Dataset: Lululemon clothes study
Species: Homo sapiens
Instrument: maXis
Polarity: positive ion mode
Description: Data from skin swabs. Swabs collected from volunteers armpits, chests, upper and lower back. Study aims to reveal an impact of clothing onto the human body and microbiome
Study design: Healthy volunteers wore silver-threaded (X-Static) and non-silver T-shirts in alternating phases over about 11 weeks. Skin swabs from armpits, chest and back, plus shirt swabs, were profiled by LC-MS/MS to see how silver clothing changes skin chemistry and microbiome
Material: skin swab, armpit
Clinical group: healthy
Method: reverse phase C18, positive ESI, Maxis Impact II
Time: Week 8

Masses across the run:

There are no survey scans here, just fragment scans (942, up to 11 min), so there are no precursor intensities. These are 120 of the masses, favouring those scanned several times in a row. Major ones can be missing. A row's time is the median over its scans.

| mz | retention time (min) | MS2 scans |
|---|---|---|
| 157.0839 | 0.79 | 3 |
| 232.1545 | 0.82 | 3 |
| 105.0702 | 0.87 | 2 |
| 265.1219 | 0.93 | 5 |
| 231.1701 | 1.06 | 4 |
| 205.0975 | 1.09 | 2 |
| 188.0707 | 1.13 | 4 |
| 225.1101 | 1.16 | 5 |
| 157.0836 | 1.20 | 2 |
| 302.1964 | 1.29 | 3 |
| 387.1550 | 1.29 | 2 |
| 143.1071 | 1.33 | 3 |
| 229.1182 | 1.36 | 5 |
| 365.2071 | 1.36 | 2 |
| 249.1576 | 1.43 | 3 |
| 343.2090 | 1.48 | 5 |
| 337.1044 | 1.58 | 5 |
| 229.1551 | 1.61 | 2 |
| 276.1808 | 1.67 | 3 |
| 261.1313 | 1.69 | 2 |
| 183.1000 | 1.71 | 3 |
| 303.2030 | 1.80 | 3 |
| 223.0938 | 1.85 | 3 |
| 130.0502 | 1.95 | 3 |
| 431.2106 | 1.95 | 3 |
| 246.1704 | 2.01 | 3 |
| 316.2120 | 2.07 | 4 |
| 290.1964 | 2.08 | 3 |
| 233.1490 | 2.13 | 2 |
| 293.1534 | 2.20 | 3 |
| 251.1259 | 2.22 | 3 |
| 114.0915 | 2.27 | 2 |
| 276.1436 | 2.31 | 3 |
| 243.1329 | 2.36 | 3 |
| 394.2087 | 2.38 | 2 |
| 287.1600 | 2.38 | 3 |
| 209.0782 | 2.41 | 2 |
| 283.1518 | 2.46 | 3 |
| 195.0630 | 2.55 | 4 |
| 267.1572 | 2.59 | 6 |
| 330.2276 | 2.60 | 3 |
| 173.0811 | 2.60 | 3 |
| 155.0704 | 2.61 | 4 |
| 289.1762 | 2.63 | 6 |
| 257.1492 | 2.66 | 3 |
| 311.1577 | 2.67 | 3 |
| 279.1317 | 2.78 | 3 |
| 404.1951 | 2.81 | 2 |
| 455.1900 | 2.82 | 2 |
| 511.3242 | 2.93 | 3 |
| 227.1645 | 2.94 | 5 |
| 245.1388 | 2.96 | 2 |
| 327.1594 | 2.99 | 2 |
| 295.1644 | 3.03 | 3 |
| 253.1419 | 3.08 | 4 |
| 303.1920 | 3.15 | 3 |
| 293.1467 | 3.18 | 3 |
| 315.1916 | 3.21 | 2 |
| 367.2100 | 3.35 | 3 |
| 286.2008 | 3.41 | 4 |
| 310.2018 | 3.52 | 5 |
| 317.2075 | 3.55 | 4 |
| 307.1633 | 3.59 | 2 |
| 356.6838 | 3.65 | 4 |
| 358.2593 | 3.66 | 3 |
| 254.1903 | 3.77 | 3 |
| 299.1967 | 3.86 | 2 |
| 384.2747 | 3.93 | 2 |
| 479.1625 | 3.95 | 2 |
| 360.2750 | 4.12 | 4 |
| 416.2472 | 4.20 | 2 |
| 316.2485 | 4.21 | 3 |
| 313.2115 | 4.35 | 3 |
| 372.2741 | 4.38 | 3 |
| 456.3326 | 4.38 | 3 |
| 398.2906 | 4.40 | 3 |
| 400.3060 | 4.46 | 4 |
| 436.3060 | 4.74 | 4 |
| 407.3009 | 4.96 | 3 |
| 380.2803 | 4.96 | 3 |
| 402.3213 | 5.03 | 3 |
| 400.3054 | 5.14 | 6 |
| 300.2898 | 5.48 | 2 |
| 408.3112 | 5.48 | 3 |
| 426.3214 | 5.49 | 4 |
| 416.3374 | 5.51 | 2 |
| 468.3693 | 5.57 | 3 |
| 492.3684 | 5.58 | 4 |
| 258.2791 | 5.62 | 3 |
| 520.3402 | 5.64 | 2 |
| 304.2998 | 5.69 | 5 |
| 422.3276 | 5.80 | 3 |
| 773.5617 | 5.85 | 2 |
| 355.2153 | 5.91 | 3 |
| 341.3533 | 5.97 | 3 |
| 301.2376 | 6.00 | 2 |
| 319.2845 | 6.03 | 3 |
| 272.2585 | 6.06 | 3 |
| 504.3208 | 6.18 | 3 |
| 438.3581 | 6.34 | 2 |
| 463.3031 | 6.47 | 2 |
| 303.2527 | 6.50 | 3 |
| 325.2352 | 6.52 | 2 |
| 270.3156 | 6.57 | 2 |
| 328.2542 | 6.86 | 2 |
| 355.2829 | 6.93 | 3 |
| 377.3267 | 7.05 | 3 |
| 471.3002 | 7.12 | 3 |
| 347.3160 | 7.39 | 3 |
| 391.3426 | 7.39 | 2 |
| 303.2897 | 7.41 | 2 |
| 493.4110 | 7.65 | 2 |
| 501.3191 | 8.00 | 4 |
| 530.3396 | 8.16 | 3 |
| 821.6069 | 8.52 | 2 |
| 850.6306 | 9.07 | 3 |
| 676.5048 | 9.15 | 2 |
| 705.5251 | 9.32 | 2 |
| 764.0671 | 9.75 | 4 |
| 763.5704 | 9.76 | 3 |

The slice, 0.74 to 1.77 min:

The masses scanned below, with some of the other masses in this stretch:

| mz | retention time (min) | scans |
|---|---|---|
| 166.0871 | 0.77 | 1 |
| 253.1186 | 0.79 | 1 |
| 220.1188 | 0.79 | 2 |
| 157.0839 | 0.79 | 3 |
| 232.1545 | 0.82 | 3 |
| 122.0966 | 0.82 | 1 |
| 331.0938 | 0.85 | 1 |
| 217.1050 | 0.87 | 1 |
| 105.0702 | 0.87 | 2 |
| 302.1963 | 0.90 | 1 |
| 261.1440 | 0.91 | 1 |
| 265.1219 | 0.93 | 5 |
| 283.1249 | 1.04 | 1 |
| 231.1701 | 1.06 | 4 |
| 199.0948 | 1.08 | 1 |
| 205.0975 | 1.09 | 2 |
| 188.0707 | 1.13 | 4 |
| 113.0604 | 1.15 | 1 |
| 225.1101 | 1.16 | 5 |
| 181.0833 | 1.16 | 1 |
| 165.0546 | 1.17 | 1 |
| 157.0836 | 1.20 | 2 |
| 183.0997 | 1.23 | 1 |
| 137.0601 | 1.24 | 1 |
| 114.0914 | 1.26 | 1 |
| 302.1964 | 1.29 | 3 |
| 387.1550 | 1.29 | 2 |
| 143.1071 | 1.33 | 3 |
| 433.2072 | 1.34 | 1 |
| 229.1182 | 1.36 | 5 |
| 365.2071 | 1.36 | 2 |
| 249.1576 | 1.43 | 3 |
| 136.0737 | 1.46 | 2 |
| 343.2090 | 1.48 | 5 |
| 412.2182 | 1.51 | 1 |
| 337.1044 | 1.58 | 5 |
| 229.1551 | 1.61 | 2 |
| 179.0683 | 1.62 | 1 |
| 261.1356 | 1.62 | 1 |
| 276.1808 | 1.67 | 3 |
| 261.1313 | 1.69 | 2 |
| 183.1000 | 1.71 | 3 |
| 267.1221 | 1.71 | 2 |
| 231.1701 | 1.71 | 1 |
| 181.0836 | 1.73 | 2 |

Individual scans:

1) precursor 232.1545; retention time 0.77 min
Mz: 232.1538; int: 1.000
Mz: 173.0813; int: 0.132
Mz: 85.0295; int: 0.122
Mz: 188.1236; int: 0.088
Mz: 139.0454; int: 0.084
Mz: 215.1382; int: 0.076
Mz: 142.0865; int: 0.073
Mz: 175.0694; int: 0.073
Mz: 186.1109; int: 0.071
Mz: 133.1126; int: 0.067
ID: Best ion formula, uncertain: C11H22NO4+. A better scan would help confirm this.

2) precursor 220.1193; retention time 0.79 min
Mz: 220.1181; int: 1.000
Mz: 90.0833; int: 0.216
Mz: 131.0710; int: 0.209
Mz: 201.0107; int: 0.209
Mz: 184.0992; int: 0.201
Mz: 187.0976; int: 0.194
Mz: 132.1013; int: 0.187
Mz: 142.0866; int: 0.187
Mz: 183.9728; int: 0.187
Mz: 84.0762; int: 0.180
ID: Ion formula C9H18NO5+; adduct and structure open. A better scan would help confirm this.

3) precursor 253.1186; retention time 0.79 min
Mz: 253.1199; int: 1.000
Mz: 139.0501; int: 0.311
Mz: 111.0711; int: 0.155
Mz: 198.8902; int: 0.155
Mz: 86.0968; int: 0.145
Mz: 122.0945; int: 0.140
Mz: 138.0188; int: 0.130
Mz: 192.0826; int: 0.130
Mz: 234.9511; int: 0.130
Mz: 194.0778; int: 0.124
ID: Small ions: 86.0968 C5H12N+. Possible markers: 86.0968 (leucine or isoleucine immonium).

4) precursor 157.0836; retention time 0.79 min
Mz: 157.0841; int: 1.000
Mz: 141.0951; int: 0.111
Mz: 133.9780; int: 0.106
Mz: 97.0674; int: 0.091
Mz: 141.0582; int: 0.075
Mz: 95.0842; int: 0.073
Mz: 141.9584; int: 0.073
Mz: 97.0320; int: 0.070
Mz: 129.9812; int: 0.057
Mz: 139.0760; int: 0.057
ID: Best ion formula, uncertain: C6H14NaO3+. A better scan would help confirm this.

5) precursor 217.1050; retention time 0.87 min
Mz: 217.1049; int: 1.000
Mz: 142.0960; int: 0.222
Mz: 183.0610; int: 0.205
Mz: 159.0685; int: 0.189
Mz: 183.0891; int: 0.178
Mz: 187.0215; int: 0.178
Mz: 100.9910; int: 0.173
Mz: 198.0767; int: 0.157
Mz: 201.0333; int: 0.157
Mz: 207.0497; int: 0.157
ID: Best ion formula, uncertain: C10H17O5+. A better scan would help confirm this. Much of the strong signal is not assigned to this ion.

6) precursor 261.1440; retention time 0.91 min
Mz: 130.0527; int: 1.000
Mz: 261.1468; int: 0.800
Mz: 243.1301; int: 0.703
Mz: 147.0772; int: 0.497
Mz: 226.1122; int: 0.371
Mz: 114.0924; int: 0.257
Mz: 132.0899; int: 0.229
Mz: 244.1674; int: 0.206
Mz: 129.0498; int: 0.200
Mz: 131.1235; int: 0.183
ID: C11H21N2O5+; most likely C11H20N2O5 as [M+H]+. No structure assigned.

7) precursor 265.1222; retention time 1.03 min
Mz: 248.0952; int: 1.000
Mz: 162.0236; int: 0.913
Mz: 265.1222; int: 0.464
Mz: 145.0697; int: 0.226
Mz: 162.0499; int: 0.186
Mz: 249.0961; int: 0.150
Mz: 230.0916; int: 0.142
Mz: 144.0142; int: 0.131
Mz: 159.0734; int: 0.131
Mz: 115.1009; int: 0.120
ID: Best ion formula, uncertain: C10H21N2O4S+. A better scan would help confirm this. (p = 0.76).
Annotated peaks:
  m/z 265.1222 precursor
  m/z 248.0952 C10H18NO4S+ (loss of NH3)
  m/z 162.0236 C5H8NO3S+ (loss of C5H13NO)
  m/z 145.0697 C7H13OS+ (loss of C3H8N2O3)

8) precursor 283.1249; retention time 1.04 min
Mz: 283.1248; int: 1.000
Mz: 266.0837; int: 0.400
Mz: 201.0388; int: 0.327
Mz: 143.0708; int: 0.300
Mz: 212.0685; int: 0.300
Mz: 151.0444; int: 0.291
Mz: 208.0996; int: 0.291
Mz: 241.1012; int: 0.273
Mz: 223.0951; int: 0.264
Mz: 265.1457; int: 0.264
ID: Best ion formula, uncertain: C11H20N2NaO5+. This ion alone may not settle the call.

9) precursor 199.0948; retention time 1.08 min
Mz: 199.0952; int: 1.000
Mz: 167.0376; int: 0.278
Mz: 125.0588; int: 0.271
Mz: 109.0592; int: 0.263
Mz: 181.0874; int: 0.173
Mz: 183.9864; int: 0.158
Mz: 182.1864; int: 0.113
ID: Best ion formula, uncertain: C10H15O4+. A better scan would help confirm this.

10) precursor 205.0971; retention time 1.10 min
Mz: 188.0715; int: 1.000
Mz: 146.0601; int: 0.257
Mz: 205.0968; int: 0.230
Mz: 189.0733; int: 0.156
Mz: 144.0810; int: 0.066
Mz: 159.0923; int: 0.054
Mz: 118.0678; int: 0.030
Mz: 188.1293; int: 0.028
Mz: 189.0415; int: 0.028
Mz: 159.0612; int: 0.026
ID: [M+H]+ of C11H12N2O2, probably Tryptophan, NC(Cc1c[nH]c2ccccc12)C(=O)O. (p = 0.82). Class: Indoles and derivatives.
Possible structures for C11H12N2O2 [M+H]+ (probability):
  Tryptophan, NC(Cc1c[nH]c2ccccc12)C(=O)O, p=0.82
  something else, p=0.18
Annotated peaks:
  m/z 205.0968 precursor
  m/z 188.0715 C11H10NO2+ (loss of NH3)
  m/z 159.0923 C10H11N2+ tryptophan immonium
  m/z 146.0601 C9H8NO+ (loss of C2H5NO)
  m/z 144.0810 C10H10N+ (loss of CH3NO2)

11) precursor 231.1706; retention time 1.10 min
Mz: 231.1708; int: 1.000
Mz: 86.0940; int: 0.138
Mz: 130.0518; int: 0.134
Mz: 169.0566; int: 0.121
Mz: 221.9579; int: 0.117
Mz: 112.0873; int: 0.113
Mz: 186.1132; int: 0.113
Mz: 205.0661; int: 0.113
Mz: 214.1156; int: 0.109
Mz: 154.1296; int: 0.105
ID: Best ion formula, uncertain: C11H23N2O3+. A better scan would help confirm this.

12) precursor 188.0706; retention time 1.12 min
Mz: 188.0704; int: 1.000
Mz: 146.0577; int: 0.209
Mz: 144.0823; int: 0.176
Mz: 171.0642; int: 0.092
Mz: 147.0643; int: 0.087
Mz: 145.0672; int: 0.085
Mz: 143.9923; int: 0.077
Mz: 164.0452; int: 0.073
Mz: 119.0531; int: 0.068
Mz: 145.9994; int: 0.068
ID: Appears at about the same time as scan 10, and the two masses fit one molecule, C11H12N2O2, as [M+H]+ there and [M+H-NH3]+ here. So this ion is probably C11H10NO2+.

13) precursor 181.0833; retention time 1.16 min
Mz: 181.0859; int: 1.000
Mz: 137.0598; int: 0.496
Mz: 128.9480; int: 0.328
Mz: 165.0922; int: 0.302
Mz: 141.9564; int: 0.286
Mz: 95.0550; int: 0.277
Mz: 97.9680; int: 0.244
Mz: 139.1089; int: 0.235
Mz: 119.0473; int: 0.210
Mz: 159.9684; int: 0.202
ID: Best ion formula, uncertain: C8H14NaO3+. This ion alone may not settle the call. Much of the strong signal is not assigned to this ion.

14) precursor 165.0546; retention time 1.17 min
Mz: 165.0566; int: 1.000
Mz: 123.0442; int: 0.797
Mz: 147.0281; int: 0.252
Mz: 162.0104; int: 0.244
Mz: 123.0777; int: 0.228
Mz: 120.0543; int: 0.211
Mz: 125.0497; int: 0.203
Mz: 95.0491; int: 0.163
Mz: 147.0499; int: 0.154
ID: Best ion formula, uncertain: C9H9O3+.

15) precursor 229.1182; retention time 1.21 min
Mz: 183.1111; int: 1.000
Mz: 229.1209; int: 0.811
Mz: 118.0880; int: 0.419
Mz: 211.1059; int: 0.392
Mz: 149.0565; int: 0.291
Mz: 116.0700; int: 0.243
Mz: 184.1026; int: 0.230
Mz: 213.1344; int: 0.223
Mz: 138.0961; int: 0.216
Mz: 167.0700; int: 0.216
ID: Best ion formula, uncertain: C10H17N2O4+. (p = 0.63).
Possible structures for C10H16N2O4 [M+H]+ (probability):
  Pyroglutamylvaline, CC(C)C(NC(=O)C1CCC(=O)N1)C(=O)O, p=0.20
  something else, p=0.80
Annotated peaks:
  m/z 229.1209 precursor
  m/z 211.1059 C10H15N2O3+ (loss of H2O)
  m/z 183.1111 C9H15N2O2+ (loss of CH2O2)
  m/z 167.0700 C9H11O3+ (loss of CH6N2O)
  m/z 149.0565 C4H9N2O4+ (loss of C6H8)
  m/z 118.0880 C5H12NO2+ (loss of C5H5NO2)
  m/z 116.0700 C5H10NO2+ (loss of C5H7NO2)

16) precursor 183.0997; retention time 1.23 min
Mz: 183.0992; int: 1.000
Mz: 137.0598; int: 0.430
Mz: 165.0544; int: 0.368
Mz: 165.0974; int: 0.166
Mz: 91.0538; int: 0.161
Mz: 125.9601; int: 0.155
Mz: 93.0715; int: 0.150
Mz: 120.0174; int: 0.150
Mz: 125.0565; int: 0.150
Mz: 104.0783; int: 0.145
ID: No confident match or formula.

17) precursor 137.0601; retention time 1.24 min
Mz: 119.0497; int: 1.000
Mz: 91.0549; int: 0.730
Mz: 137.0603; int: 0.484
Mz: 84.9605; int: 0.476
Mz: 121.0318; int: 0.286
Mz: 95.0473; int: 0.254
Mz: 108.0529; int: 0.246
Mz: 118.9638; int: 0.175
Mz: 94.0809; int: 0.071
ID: C8H9O2+; most likely C8H8O2 as [M+H]+. No structure assigned. A better scan would help confirm this. (p = 0.89).
Possible structures for C8H8O2 [M+H]+ (probability):
  Phenylacetic acid, O=C(O)Cc1ccccc1, p=0.38
  6-methylidenecyclohexa-1,3-diene-1-carboxylic acid, C=C1CC=CC=C1C(=O)O, p=0.03
  4-methylidenecyclohexa-1,5-diene-1-carboxylic acid, C=C1C=CC(C(=O)O)=CC1, p=0.03
  something else, p=0.56
Annotated peaks:
  m/z 137.0603 precursor
  m/z 119.0497 C8H7O+ (loss of H2O)
  m/z 95.0473 C6H7O+ (loss of C2H2O)
  m/z 91.0549 C7H7+ (loss of CH2O2)

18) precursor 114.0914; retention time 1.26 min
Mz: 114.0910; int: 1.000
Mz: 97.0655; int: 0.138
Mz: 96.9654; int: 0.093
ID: Ion formula C6H12NO+; adduct and structure open. A better scan would help confirm this. (p = 0.98).
Annotated peaks:
  m/z 114.0910 precursor
  m/z 97.0655 C6H9O+ (loss of NH3)

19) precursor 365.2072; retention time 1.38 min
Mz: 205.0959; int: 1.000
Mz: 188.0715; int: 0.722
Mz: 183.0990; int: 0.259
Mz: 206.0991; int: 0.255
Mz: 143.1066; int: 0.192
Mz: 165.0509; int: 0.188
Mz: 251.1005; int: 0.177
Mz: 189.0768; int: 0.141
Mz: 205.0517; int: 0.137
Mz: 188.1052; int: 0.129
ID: Formula candidates: C19H29N2O5+ 0.16.

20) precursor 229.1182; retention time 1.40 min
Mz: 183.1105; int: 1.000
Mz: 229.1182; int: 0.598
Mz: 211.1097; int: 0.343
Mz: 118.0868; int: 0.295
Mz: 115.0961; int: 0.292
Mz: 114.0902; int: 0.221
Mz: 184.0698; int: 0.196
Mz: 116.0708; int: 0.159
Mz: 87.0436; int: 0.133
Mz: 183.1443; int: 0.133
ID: Ion formula C10H17N2O4+; adduct and structure open. A better scan would help confirm this.

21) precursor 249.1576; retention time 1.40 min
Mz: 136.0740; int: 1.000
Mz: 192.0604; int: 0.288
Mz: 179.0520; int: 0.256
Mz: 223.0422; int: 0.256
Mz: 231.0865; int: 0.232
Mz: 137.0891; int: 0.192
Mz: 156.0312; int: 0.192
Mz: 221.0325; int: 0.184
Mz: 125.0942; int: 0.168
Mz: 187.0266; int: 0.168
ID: Ion formula C12H22N2NaO2+; adduct and structure open. A better scan would help confirm this.

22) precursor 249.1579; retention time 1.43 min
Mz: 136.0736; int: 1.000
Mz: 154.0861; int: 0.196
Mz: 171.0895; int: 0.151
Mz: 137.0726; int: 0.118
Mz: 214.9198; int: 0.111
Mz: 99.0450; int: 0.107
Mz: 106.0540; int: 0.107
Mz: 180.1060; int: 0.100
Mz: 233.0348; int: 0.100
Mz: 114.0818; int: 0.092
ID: Ion formula C12H22N2NaO2+; adduct and structure open. A better scan would help confirm this. (p = 0.96).
Annotated peaks:
  m/z 154.0861 C8H12NO2+ (loss of C4H10NNa)
  m/z 137.0726 C7H9N2O+
  m/z 136.0736 C6H11NNaO+ (loss of C6H11NO)
  m/z 99.0450 C5H7O2+ (loss of C7H15N2Na)

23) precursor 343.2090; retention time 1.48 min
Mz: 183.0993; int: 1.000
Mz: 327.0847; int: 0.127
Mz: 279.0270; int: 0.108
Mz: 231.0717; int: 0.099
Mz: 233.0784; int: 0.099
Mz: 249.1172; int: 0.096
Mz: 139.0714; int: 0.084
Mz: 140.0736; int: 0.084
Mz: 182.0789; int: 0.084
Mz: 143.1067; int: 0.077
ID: Ion formula C16H32NaO6+; adduct and structure open. A better scan would help confirm this. (p = 0.95).
Annotated peaks:
  m/z 183.0993 C8H16NaO3+ (loss of C8H16O3)
  m/z 143.1067 C8H15O2+
  m/z 139.0714 C6H12NaO2+

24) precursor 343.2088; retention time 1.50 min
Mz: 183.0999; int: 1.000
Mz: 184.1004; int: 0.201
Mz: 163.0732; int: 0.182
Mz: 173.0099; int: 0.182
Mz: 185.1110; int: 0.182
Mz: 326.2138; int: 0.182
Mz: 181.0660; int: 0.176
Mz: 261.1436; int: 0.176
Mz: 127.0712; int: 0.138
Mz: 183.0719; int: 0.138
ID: Ion formula C16H32NaO6+; adduct and structure open. A better scan would help confirm this.

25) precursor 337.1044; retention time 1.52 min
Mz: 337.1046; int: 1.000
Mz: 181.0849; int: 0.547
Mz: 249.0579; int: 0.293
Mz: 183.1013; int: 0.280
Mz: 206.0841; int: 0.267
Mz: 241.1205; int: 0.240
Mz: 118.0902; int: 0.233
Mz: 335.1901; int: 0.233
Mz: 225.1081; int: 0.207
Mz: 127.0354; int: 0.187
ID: Best ion formula, uncertain: C18H18NaO5+. This ion alone may not settle the call.

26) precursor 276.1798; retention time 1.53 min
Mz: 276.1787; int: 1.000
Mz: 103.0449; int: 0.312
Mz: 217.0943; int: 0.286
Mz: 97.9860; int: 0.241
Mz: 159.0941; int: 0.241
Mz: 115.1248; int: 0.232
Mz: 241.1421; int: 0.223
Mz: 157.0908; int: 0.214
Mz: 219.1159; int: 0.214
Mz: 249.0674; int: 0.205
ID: Losses from the precursor: H2O + NH3 to 241.1421. Small ions: 115.1248 C6H15N2+.

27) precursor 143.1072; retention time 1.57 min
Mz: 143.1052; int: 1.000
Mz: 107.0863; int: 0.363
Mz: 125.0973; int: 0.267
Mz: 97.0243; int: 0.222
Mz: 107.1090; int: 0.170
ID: Tentatively gamma-Octanolactone, CCCCC1CCC(=O)O1 or a related isomer (C8H14O2, [M+H]+). (p = 0.53).
Possible structures for C8H14O2 [M+H]+ (probability):
  gamma-Octanolactone, CCCCC1CCC(=O)O1, p=0.43
  1-methyl-4-methylidenecyclohexane-1,3-diol, C=C1CCC(C)(O)CC1O, p=0.05
  6-methyl-7,9-dioxabicyclo[4.2.1]nonane, CC12CCCCC(CO1)O2, p=0.04
  something else, p=0.48
Annotated peaks:
  m/z 143.1052 precursor
  m/z 125.0973 C8H13O+ (loss of H2O)
  m/z 107.0863 C8H11+ (loss of 2 H2O)

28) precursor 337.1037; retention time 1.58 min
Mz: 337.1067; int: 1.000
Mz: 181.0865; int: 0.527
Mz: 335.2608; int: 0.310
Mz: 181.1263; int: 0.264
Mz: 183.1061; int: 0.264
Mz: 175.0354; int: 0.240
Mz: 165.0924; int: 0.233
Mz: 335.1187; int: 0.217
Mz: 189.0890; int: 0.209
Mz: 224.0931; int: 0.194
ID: Best ion formula, uncertain: C18H18NaO5+. This ion alone may not settle the call.

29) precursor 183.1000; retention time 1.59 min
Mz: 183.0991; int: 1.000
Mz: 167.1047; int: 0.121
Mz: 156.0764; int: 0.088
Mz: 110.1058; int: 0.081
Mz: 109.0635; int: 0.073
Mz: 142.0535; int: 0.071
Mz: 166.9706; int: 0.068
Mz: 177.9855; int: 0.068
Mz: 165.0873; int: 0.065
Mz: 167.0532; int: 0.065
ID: Best ion formula, uncertain: C8H16NaO3+. A better scan would help confirm this.

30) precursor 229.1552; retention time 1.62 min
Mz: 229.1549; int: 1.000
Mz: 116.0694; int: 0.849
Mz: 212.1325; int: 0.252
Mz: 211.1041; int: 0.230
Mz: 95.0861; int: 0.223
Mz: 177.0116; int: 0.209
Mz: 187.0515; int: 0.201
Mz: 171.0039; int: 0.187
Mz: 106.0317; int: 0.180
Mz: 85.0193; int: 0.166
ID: Best ion formula, uncertain: C11H21N2O3+. A better scan would help confirm this.

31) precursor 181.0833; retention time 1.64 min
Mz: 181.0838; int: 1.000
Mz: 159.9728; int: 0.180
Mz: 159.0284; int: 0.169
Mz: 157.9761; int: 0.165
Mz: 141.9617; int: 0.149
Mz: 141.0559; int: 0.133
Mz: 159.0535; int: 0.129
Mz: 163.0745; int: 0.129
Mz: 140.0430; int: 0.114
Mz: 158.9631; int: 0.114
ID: Ion formula C8H14NaO3+; adduct and structure open. This ion alone may not settle the call.

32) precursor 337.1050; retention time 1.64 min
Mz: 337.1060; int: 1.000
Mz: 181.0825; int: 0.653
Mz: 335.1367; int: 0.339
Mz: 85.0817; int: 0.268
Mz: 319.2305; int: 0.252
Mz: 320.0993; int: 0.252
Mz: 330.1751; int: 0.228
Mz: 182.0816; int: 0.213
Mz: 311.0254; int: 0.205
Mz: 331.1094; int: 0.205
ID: Best ion formula, uncertain: C18H18NaO5+. This ion alone may not settle the call.

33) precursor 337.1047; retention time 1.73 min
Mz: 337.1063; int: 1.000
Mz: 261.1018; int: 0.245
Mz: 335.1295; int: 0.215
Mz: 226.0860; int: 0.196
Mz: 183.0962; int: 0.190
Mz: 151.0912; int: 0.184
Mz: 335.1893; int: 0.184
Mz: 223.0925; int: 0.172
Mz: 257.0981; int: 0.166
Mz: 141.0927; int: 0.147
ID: Best ion formula, uncertain: C18H18NaO5+. This ion alone may not settle the call.

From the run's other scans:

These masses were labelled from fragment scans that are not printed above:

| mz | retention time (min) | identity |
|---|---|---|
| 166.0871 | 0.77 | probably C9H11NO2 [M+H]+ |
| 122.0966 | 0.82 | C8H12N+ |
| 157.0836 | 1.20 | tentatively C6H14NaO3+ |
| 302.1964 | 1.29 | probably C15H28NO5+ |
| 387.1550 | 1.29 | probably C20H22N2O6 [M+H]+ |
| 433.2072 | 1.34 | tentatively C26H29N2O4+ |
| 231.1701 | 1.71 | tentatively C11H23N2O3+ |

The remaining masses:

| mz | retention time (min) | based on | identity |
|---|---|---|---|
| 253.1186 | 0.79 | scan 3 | not assigned |
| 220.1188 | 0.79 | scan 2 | probably C9H18NO5+ |
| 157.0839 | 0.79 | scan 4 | tentatively C6H14NaO3+ |
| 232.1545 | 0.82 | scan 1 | tentatively C11H22NO4+ |
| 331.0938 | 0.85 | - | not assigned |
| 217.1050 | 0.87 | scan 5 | tentatively C10H17O5+ (the spectrum may be mixed) |
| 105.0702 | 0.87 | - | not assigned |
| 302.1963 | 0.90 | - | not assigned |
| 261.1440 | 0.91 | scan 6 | probably C11H20N2O5 [M+H]+ |
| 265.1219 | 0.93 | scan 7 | tentatively C10H21N2O4S+ |
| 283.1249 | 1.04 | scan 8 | tentatively C11H20N2NaO5+ |
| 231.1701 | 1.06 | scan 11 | tentatively C11H23N2O3+ |
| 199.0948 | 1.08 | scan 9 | tentatively C10H15O4+ |
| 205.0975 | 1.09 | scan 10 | likely Tryptophan, C11H12N2O2 [M+H]+ |
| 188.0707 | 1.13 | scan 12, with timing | probably [M+H-NH3]+ of the molecule that gives 205.0975 (likely Tryptophan) |
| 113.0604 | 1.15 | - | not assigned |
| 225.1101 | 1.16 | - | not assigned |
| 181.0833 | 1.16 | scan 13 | tentatively C8H14NaO3+ (the spectrum may be mixed) |
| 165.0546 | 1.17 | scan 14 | tentatively C9H9O3+ |
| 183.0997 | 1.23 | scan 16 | not assigned |
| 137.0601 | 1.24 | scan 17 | probably C8H8O2 [M+H]+ |
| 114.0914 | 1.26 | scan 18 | probably C6H12NO+ |
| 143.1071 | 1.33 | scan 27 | tentatively gamma-Octanolactone or an isomer, C8H14O2 [M+H]+ |
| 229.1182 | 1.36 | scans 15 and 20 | tentatively C10H17N2O4+ |
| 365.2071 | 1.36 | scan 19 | not assigned |
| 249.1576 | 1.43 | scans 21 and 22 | probably C12H22N2NaO2+ |
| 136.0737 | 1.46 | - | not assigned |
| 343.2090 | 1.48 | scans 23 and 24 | probably C16H32NaO6+ |
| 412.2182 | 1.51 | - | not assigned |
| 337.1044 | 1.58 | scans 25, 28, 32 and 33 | tentatively C18H18NaO5+ |
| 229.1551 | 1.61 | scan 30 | tentatively C11H21N2O3+ |
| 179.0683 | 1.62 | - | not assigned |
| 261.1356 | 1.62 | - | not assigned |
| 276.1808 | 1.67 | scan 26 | not assigned |
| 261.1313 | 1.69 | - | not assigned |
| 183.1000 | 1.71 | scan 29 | tentatively C8H16NaO3+ |
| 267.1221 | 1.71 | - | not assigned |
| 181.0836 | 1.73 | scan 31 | probably C8H14NaO3+ |

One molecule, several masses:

- At 1.09 min, 2 masses probably come from one molecule, likely Tryptophan (C11H12N2O2): 205.0975 [M+H]+ and 188.0707 [M+H-NH3]+.